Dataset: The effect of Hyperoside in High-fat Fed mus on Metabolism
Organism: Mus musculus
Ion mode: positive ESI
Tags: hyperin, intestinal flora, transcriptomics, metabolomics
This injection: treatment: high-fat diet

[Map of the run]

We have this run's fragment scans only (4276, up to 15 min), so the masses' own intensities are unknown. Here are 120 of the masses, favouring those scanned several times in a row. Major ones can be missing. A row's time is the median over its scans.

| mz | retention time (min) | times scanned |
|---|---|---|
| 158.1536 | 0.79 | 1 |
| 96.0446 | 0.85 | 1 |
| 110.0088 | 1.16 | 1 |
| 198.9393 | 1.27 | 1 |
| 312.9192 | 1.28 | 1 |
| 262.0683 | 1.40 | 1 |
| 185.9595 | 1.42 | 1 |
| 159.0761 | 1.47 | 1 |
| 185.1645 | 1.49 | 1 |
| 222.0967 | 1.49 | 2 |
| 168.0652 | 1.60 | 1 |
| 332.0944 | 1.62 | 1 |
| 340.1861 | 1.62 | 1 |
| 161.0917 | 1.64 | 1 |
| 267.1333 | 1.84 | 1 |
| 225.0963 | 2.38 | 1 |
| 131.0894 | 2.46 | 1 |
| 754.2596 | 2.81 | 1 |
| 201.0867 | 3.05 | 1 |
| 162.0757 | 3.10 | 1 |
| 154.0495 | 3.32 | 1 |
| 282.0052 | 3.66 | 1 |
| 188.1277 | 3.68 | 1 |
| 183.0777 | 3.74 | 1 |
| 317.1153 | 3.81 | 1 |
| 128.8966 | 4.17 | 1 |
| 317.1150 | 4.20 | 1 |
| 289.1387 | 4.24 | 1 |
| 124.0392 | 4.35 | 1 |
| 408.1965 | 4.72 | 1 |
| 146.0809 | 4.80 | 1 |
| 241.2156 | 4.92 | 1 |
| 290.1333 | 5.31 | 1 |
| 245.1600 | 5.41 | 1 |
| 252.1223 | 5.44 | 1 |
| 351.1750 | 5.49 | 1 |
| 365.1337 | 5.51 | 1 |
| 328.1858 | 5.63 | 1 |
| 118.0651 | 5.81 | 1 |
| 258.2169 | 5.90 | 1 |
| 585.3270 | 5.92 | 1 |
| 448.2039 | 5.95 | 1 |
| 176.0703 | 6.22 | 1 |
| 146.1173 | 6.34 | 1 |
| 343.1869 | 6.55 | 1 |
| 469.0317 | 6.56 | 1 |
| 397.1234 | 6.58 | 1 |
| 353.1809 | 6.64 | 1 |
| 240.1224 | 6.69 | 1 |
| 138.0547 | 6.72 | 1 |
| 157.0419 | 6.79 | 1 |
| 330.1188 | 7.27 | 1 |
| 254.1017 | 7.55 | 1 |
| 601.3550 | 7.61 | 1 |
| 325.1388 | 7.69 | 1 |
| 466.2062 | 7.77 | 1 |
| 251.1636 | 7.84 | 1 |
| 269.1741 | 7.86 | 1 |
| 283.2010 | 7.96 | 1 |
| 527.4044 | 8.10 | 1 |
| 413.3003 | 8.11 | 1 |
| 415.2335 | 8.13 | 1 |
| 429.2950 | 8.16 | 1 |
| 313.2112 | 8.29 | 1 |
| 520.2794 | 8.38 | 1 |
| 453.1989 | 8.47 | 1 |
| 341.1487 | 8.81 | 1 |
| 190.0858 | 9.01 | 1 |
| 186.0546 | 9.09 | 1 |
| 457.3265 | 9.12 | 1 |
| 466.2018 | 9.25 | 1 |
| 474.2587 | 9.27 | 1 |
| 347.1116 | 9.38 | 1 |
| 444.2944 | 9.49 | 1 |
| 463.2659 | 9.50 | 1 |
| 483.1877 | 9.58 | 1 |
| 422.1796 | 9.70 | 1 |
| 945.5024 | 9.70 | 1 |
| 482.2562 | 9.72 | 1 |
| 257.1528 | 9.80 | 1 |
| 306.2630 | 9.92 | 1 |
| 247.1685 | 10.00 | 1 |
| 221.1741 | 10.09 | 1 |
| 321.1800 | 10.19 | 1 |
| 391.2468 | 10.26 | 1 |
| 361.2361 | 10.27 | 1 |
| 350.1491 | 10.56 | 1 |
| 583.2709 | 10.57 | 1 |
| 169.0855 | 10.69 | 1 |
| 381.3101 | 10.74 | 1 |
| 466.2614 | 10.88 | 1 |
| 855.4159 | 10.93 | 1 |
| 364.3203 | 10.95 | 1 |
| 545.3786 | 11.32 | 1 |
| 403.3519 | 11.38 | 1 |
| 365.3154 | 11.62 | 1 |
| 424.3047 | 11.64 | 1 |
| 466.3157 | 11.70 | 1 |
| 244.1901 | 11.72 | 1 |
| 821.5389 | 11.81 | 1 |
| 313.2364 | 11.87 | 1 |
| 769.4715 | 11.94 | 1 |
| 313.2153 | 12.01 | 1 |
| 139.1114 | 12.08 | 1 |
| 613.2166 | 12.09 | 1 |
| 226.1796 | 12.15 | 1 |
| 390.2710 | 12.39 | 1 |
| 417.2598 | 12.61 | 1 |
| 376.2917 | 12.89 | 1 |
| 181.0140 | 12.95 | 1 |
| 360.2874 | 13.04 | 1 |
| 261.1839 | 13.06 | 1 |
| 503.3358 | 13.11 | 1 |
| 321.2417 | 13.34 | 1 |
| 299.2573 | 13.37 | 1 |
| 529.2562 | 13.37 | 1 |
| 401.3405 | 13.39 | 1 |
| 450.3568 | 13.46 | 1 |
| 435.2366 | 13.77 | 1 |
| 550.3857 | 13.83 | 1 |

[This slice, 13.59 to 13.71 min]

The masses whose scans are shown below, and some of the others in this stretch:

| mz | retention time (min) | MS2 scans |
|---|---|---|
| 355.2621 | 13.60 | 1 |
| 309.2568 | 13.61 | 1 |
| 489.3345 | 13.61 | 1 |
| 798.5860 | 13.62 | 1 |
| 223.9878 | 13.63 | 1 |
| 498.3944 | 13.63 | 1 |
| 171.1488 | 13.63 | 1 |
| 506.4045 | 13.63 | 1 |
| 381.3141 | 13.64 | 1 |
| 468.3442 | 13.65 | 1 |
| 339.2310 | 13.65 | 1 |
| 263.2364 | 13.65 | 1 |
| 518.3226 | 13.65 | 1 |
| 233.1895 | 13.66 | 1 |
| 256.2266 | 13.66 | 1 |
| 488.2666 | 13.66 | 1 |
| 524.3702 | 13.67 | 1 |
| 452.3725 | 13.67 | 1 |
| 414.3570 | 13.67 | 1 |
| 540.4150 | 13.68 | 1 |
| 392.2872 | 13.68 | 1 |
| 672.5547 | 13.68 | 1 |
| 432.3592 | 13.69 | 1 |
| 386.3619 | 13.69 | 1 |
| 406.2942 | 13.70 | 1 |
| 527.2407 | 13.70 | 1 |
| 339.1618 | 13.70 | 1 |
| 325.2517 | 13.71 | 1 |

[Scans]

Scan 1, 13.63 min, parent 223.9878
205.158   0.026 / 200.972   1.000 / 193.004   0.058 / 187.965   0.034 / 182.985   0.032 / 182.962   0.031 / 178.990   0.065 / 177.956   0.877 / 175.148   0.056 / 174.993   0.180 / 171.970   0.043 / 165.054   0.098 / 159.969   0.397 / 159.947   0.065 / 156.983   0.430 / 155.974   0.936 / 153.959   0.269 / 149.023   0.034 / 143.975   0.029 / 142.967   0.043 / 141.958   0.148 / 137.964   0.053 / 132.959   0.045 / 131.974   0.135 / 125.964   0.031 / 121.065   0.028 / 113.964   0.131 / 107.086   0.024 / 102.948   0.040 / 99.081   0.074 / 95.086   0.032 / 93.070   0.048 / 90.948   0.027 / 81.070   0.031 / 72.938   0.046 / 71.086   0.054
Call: Likely inorganic or metal-containing ion.

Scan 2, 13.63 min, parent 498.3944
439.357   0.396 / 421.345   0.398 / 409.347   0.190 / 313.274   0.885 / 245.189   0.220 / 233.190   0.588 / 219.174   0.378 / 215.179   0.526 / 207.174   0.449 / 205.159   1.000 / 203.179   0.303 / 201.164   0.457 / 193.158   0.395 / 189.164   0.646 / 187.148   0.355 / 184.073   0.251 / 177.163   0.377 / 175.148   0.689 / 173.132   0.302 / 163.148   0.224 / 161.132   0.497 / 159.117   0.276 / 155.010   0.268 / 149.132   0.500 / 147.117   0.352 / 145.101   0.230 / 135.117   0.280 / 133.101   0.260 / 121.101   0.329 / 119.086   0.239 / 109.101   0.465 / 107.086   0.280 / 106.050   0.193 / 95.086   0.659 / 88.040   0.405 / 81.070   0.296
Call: Likely formula C32H51NO3 ([M+H]+, ion C32H52NO3+).
Assigned peaks:
439.357: C30H47O2+ loss of C2H5NO
421.345: C30H45O+ loss of C2H7NO2
409.347: C29H45O+ loss of C3H7NO2
313.274: C19H37O3+
245.189: C17H25O+
233.190: C16H25O+
219.174: C15H23O+
215.179: C16H23+
207.174: C14H23O+
205.159: C14H21O+
203.179: C15H23+
201.164: C15H21+
193.158: C13H21O+
189.164: C14H21+
187.148: C14H19+
177.163: C13H21+
175.148: C13H19+
173.132: C13H17+
163.148: C12H19+
161.132: C12H17+
159.117: C12H15+
149.132: C11H17+
147.117: C11H15+
145.101: C11H13+
135.117: C10H15+
133.101: C10H13+
121.101: C9H13+
119.086: C9H11+
109.101: C8H13+
107.086: C8H11+
106.050: C3H8NO3+
95.086: C7H11+
88.040: C3H6NO2+
81.070: C6H9+

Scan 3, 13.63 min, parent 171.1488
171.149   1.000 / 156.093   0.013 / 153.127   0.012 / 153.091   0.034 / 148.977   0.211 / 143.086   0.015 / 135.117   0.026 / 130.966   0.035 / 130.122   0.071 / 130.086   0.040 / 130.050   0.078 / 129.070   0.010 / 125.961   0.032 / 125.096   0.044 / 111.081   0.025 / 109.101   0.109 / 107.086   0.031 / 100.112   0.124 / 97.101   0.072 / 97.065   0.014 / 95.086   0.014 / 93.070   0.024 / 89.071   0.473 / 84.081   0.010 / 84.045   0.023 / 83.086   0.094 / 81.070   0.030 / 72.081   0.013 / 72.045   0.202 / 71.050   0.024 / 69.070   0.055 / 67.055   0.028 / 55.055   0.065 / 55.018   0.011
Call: Likely formula C9H18N2O ([M+H]+, ion C9H19N2O+).
Assigned peaks:
171.149: C9H19N2O+ (precursor)
130.122: C7H16NO+ loss of C2H3N
125.096: C8H13O+ loss of CH6N2
111.081: C7H11O+ loss of C2H8N2
109.101: C8H13+ loss of CH6N2O
107.086: C8H11+
100.112: C6H14N+ loss of C3H5NO
97.101: C7H13+ loss of C2H6N2O
93.070: C7H9+
89.071: C3H9N2O+ loss of C6H10
84.045: C4H6NO+ loss of C5H13N
83.086: C6H11+ loss of C3H8N2O
81.070: C6H9+ loss of C3H10N2O
72.045: C3H6NO+ loss of C6H13N
71.050: C4H7O+
69.070: C5H9+
67.055: C5H7+
55.055: C4H7+

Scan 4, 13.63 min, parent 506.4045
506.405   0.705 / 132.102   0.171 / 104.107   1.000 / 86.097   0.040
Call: Fragments with one fitting formula: 132.102 C6H14NO2+, 104.107 C5H14NO+. Tentative formulas, best first: C27H56NO7+, score 0.65.

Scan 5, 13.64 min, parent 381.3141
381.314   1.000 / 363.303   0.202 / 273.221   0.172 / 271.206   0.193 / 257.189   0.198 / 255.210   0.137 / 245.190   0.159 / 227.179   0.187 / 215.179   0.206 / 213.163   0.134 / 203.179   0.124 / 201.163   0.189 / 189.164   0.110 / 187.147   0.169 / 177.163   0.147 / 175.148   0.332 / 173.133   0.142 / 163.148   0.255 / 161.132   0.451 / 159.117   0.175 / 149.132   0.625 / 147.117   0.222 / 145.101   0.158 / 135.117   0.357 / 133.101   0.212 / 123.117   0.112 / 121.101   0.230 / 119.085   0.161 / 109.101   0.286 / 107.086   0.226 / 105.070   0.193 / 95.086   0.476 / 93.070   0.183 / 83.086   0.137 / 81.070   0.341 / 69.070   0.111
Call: Ion formula C27H41O+; adduct and structure open.
Assigned peaks:
381.314: C27H41O+ (precursor)
273.221: C19H29O+
271.206: C19H27O+
257.189: C18H25O+
255.210: C19H27+
245.190: C17H25O+
227.179: C17H23+
215.179: C16H23+
213.163: C16H21+
203.179: C15H23+
201.163: C15H21+
189.164: C14H21+
187.147: C14H19+
177.163: C13H21+
175.148: C13H19+
173.133: C13H17+
163.148: C12H19+
161.132: C12H17+
159.117: C12H15+
149.132: C11H17+
147.117: C11H15+
145.101: C11H13+
135.117: C10H15+
133.101: C10H13+
123.117: C9H15+
121.101: C9H13+
119.085: C9H11+
109.101: C8H13+
107.086: C8H11+
105.070: C8H9+
95.086: C7H11+
93.070: C7H9+
83.086: C6H11+
81.070: C6H9+
69.070: C5H9+

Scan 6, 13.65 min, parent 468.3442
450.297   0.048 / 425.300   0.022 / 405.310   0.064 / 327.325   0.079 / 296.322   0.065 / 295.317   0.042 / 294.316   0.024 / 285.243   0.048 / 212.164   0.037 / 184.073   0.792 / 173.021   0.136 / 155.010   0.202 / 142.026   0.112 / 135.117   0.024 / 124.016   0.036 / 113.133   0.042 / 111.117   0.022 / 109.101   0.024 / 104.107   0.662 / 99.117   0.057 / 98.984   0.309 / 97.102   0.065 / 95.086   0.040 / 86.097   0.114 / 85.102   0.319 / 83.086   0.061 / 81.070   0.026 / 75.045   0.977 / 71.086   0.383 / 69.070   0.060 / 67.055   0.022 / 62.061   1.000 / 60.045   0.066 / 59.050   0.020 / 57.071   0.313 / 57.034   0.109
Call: Ion formula C23H51NO6P+; adduct and structure open. Class: Glycerophospholipids.
Assigned peaks:
285.243: C17H33O3+
184.073: C5H15NO4P+
173.021: C3H10O6P+
155.010: C3H8O5P+
142.026: C2H9NO4P+
113.133: C8H17+
104.107: C5H14NO+
99.117: C7H15+
98.984: H4O4P+
97.102: C7H13+
95.086: C7H11+
86.097: C5H12N+
85.102: C6H13+
83.086: C6H11+
75.045: C3H7O2+
71.086: C5H11+
69.070: C5H9+
62.061: C2H8NO+
60.045: C2H6NO+
57.071: C4H9+
57.034: C3H5O+

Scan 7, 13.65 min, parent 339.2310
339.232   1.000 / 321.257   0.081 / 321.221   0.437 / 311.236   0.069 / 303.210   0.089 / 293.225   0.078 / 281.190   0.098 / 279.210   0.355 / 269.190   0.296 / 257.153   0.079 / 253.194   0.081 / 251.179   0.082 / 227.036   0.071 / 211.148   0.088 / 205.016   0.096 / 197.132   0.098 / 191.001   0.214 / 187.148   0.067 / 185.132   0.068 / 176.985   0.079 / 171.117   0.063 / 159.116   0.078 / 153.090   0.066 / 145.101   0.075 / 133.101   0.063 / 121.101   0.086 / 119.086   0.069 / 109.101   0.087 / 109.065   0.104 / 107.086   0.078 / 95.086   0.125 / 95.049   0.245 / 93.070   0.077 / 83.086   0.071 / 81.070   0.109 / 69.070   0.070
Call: Ion formula C23H31O2+; adduct and structure open.
Assigned peaks:
339.232: C23H31O2+ (precursor)
321.221: C23H29O+ loss of H2O
311.236: C22H31O+ loss of CO
281.190: C20H25O+ loss of C3H6O
279.210: C21H27+ loss of C2H4O2
269.190: C19H25O+ loss of C4H6O
257.153: C17H21O2+ loss of C6H10
253.194: C19H25+ loss of C4H6O2
251.179: C19H23+ loss of C4H8O2
211.148: C16H19+
197.132: C15H17+
187.148: C14H19+
185.132: C14H17+
171.117: C13H15+
159.116: C12H15+
153.090: C9H13O2+
145.101: C11H13+
133.101: C10H13+
121.101: C9H13+
119.086: C9H11+
109.101: C8H13+
109.065: C7H9O+
107.086: C8H11+
95.086: C7H11+
95.049: C6H7O+
93.070: C7H9+
83.086: C6H11+
81.070: C6H9+
69.070: C5H9+

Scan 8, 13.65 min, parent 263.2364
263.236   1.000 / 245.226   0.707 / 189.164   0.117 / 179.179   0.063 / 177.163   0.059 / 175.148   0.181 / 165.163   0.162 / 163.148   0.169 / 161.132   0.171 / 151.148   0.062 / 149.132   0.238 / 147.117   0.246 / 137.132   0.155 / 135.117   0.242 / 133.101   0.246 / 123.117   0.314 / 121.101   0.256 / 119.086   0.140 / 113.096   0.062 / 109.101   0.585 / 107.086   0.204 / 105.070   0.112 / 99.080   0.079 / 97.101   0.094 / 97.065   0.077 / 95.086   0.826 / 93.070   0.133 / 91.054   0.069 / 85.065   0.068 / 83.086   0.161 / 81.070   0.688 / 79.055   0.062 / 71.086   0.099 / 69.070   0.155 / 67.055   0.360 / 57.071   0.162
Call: Ion formula C18H31O+; adduct and structure open. Class: Fatty Acyls.
Assigned peaks:
263.236: C18H31O+ (precursor)
245.226: C18H29+ loss of H2O
189.164: C14H21+ loss of C4H10O
179.179: C13H23+ loss of C5H8O
177.163: C13H21+ loss of C5H10O
175.148: C13H19+ loss of C5H12O
165.163: C12H21+ loss of C6H10O
163.148: C12H19+
161.132: C12H17+
151.148: C11H19+
149.132: C11H17+
147.117: C11H15+
137.132: C10H17+
135.117: C10H15+
133.101: C10H13+
123.117: C9H15+
121.101: C9H13+
119.086: C9H11+
113.096: C7H13O+
109.101: C8H13+
107.086: C8H11+
105.070: C8H9+
99.080: C6H11O+
97.101: C7H13+
97.065: C6H9O+
95.086: C7H11+
93.070: C7H9+
91.054: C7H7+
85.065: C5H9O+
83.086: C6H11+
81.070: C6H9+
79.055: C6H7+
71.086: C5H11+
69.070: C5H9+
67.055: C5H7+
57.071: C4H9+

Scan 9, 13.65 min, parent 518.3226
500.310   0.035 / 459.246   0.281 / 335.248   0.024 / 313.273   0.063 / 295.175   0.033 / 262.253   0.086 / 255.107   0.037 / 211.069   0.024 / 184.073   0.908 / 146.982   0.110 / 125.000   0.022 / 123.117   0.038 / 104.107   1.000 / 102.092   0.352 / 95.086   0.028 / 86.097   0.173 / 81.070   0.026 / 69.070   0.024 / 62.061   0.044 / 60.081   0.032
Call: Likely formula C26H48NO7P ([M+H]+, ion C26H49NO7P+). Class: Glycerophospholipids.
Assigned peaks:
313.273: C19H37O3+
262.253: C18H32N+
184.073: C5H15NO4P+
104.107: C5H14NO+
102.092: C5H12NO+
86.097: C5H12N+
62.061: C2H8NO+

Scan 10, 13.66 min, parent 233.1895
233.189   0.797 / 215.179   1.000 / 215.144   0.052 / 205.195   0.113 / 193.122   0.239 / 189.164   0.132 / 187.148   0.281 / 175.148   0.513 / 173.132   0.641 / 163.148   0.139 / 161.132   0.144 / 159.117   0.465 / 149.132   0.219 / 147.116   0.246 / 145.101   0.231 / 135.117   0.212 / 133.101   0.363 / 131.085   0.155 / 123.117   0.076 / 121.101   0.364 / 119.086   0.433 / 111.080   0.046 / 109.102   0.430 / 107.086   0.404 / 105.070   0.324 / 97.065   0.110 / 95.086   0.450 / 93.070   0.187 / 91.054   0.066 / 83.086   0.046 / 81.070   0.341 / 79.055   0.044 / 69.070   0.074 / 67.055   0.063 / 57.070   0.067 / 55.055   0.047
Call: Ion formula C16H25O+; adduct and structure open.
Assigned peaks:
233.189: C16H25O+ (precursor)
215.179: C16H23+ loss of H2O
205.195: C15H25+ loss of CO
189.164: C14H21+ loss of C2H4O
187.148: C14H19+ loss of C2H6O
175.148: C13H19+ loss of C3H6O
173.132: C13H17+ loss of C3H8O
163.148: C12H19+ loss of C4H6O
161.132: C12H17+ loss of C4H8O
159.117: C12H15+ loss of C4H10O
149.132: C11H17+ loss of C5H8O
147.116: C11H15+ loss of C5H10O
145.101: C11H13+ loss of C5H12O
135.117: C10H15+ loss of C6H10O
133.101: C10H13+
131.085: C10H11+
123.117: C9H15+
121.101: C9H13+
119.086: C9H11+
111.080: C7H11O+
109.102: C8H13+
107.086: C8H11+
105.070: C8H9+
97.065: C6H9O+
95.086: C7H11+
93.070: C7H9+
91.054: C7H7+
83.086: C6H11+
81.070: C6H9+
79.055: C6H7+
69.070: C5H9+
67.055: C5H7+
57.070: C4H9+
55.055: C4H7+

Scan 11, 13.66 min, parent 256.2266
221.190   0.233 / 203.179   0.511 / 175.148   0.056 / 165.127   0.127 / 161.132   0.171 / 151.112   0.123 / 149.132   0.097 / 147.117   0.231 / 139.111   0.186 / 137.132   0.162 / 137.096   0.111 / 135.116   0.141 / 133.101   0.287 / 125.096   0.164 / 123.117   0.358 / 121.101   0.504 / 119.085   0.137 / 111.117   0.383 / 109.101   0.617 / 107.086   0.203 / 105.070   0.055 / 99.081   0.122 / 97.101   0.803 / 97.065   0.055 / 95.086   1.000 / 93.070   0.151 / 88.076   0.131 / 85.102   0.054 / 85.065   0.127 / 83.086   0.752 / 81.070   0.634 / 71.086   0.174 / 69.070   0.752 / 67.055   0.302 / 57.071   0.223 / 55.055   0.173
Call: Ion formula C15H30NO2+; adduct and structure open.
Assigned peaks:
221.190: C15H25O+ loss of H2O + NH3
203.179: C15H23+ loss of 2 H2O + NH3
175.148: C13H19+
161.132: C12H17+
139.111: C9H15O+
137.132: C10H17+
137.096: C9H13O+
135.116: C10H15+
133.101: C10H13+
125.096: C8H13O+
123.117: C9H15+
121.101: C9H13+
119.085: C9H11+
111.117: C8H15+
109.101: C8H13+
107.086: C8H11+
105.070: C8H9+
99.081: C6H11O+
97.101: C7H13+
97.065: C6H9O+
95.086: C7H11+
93.070: C7H9+
85.102: C6H13+
85.065: C5H9O+
83.086: C6H11+
81.070: C6H9+
71.086: C5H11+
69.070: C5H9+
67.055: C5H7+
57.071: C4H9+
55.055: C4H7+

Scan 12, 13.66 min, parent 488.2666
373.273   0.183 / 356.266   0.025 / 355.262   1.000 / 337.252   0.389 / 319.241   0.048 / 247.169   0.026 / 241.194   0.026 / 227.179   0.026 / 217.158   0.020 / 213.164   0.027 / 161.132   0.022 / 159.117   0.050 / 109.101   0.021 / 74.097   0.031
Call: Likely formula C24H38O7S ([M+NH4]+, ion C24H42NO7S+). Some main peaks are unassigned, so the spectrum may be mixed.

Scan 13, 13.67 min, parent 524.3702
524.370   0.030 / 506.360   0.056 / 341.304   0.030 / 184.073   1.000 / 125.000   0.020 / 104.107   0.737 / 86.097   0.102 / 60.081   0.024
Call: LPC 18:0, C26H54NO7P, [M+H]+; lysophosphatidylcholine by its class-specific fragments. The spectrum gives chain length, not branching or attachment site.
Assigned peaks:
524.370: C26H55NO7P+ (precursor)
506.360: C26H53NO6P+ loss of H2O
184.073: C5H15NO4P+
104.107: C5H14NO+
86.097: C5H12N+

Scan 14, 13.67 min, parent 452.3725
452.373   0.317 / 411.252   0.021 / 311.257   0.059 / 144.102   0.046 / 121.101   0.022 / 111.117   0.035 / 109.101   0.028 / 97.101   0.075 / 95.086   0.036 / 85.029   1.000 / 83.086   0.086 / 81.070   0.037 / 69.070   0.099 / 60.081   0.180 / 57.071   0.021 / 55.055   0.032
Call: Ion formula C27H50NO4+; adduct and structure open. Class: Fatty Acyls.
Assigned peaks:
452.373: C27H50NO4+ (precursor)
311.257: C19H35O3+
144.102: C7H14NO2+
97.101: C7H13+
85.029: C4H5O2+
83.086: C6H11+
69.070: C5H9+
60.081: C3H10N+

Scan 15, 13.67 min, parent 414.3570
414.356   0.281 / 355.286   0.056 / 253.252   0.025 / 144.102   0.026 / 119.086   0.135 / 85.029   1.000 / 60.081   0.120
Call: Ion formula C24H48NO4+; adduct and structure open. Class: Fatty Acyls.
Assigned peaks:
414.356: C24H48NO4+ (precursor)
119.086: C9H11+
85.029: C4H5O2+
60.081: C3H10N+

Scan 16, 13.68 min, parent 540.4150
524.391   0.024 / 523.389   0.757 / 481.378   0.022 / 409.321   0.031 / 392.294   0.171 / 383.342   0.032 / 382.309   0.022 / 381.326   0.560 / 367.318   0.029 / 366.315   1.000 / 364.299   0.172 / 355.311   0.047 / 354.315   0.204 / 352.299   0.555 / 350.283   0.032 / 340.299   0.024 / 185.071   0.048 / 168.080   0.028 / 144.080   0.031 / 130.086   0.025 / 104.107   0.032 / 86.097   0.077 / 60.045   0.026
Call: Formula only (level 4): ion C33H54N3O3+; adduct uncertain.
Assigned peaks:
523.389: C33H51N2O3+ loss of NH3
392.294: C27H38NO+
381.326: C26H41N2+
366.315: C26H40N+
364.299: C26H38N+
355.311: C24H39N2+
354.315: C25H40N+
352.299: C25H38N+
185.071: C11H9N2O+
86.097: C5H12N+

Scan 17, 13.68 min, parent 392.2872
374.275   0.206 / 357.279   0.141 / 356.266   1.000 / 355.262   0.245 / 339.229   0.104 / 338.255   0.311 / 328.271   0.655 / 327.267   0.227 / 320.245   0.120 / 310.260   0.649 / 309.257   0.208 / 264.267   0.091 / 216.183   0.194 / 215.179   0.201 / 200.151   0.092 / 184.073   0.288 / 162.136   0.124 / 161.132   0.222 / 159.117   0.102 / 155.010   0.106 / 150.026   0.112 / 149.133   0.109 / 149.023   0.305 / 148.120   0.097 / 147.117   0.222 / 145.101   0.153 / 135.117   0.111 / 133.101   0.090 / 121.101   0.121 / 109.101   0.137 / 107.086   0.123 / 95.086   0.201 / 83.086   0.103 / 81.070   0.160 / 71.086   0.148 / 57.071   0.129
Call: Fragments with one fitting formula: 161.132 C12H17+, 159.117 C12H15+, 149.133 C11H17+, 147.117 C11H15+, 145.101 C11H13+, 135.117 C10H15+, 133.101 C10H13+, 121.101 C9H13+, 109.101 C8H13+, 107.086 C8H11+, 95.086 C7H11+, 83.086 C6H11+.

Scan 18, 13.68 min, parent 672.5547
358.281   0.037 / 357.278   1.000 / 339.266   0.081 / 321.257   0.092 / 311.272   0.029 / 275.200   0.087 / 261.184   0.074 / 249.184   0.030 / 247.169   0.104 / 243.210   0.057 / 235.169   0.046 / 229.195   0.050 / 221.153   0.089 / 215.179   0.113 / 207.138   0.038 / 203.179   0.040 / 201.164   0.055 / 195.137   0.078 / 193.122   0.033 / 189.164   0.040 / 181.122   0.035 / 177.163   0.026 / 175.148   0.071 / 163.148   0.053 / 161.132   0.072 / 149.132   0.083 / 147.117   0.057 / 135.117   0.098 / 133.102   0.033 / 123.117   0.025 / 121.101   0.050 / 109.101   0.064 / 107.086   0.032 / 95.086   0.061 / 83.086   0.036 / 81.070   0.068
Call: Likely formula C42H70O5 ([M+NH4]+, ion C42H74NO5+). Class: Steroids and steroid derivatives.
Assigned peaks:
357.278: C24H37O2+
321.257: C24H33+
275.200: C18H27O2+
261.184: C17H25O2+
247.169: C16H23O2+
243.210: C18H27+
235.169: C15H23O2+
229.195: C17H25+
221.153: C14H21O2+
215.179: C16H23+
201.164: C15H21+
195.137: C12H19O2+
189.164: C14H21+
175.148: C13H19+
163.148: C12H19+
161.132: C12H17+
149.132: C11H17+
147.117: C11H15+
135.117: C10H15+
121.101: C9H13+
109.101: C8H13+
95.086: C7H11+
81.070: C6H9+
Structure candidates for C42H70O5 [M+NH4]+, most likely first:
CCCCCC=CCC=CCCCCCCCC(=O)OC1CCC2(C)C(CCC3C2CC(O)C2(C)C(C(C)CCC(=O)O)CCC32)C1: 14%
CCCCCC=CCC=CCCCCCCCC(=O)OC1CCC2(C)C(C1)CC(O)C1C2CCC2(C)C(C(C)CCC(=O)O)CCC12 (in silico): 11%
not listed: 75%

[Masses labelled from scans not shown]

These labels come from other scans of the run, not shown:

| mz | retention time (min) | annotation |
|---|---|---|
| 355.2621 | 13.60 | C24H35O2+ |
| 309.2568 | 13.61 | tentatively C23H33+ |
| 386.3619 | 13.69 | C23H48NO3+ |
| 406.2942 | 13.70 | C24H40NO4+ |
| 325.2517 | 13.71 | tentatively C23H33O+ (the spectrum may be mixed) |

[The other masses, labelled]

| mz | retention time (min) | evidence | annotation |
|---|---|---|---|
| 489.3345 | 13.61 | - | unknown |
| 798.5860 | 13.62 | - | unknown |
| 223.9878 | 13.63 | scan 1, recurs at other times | probably an inorganic or metal-containing ion (perhaps background, or a peak's tail) |
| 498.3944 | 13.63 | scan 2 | probably C32H51NO3 [M+H]+ |
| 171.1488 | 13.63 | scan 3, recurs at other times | probably C9H18N2O [M+H]+ (perhaps background, or a peak's tail) |
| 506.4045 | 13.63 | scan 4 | unknown |
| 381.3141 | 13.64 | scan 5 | C27H41O+ |
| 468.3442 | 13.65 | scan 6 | C23H51NO6P+ |
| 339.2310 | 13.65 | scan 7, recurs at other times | C23H31O2+ (perhaps background, or a peak's tail) |
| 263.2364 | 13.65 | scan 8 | C18H31O+ |
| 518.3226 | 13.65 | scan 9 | probably C26H48NO7P [M+H]+ |
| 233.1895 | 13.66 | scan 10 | C16H25O+ |
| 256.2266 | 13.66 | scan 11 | C15H30NO2+ |
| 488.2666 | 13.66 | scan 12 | probably C24H38O7S [M+NH4]+ (the spectrum may be mixed) |
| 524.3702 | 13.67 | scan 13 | LPC 18:0, C26H54NO7P [M+H]+ |
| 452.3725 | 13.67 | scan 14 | C27H50NO4+ |
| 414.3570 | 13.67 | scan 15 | C24H48NO4+ |
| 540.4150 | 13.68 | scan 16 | C33H54N3O3+ |
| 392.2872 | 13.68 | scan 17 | unknown |
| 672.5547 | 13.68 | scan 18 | probably C42H70O5 [M+NH4]+ |
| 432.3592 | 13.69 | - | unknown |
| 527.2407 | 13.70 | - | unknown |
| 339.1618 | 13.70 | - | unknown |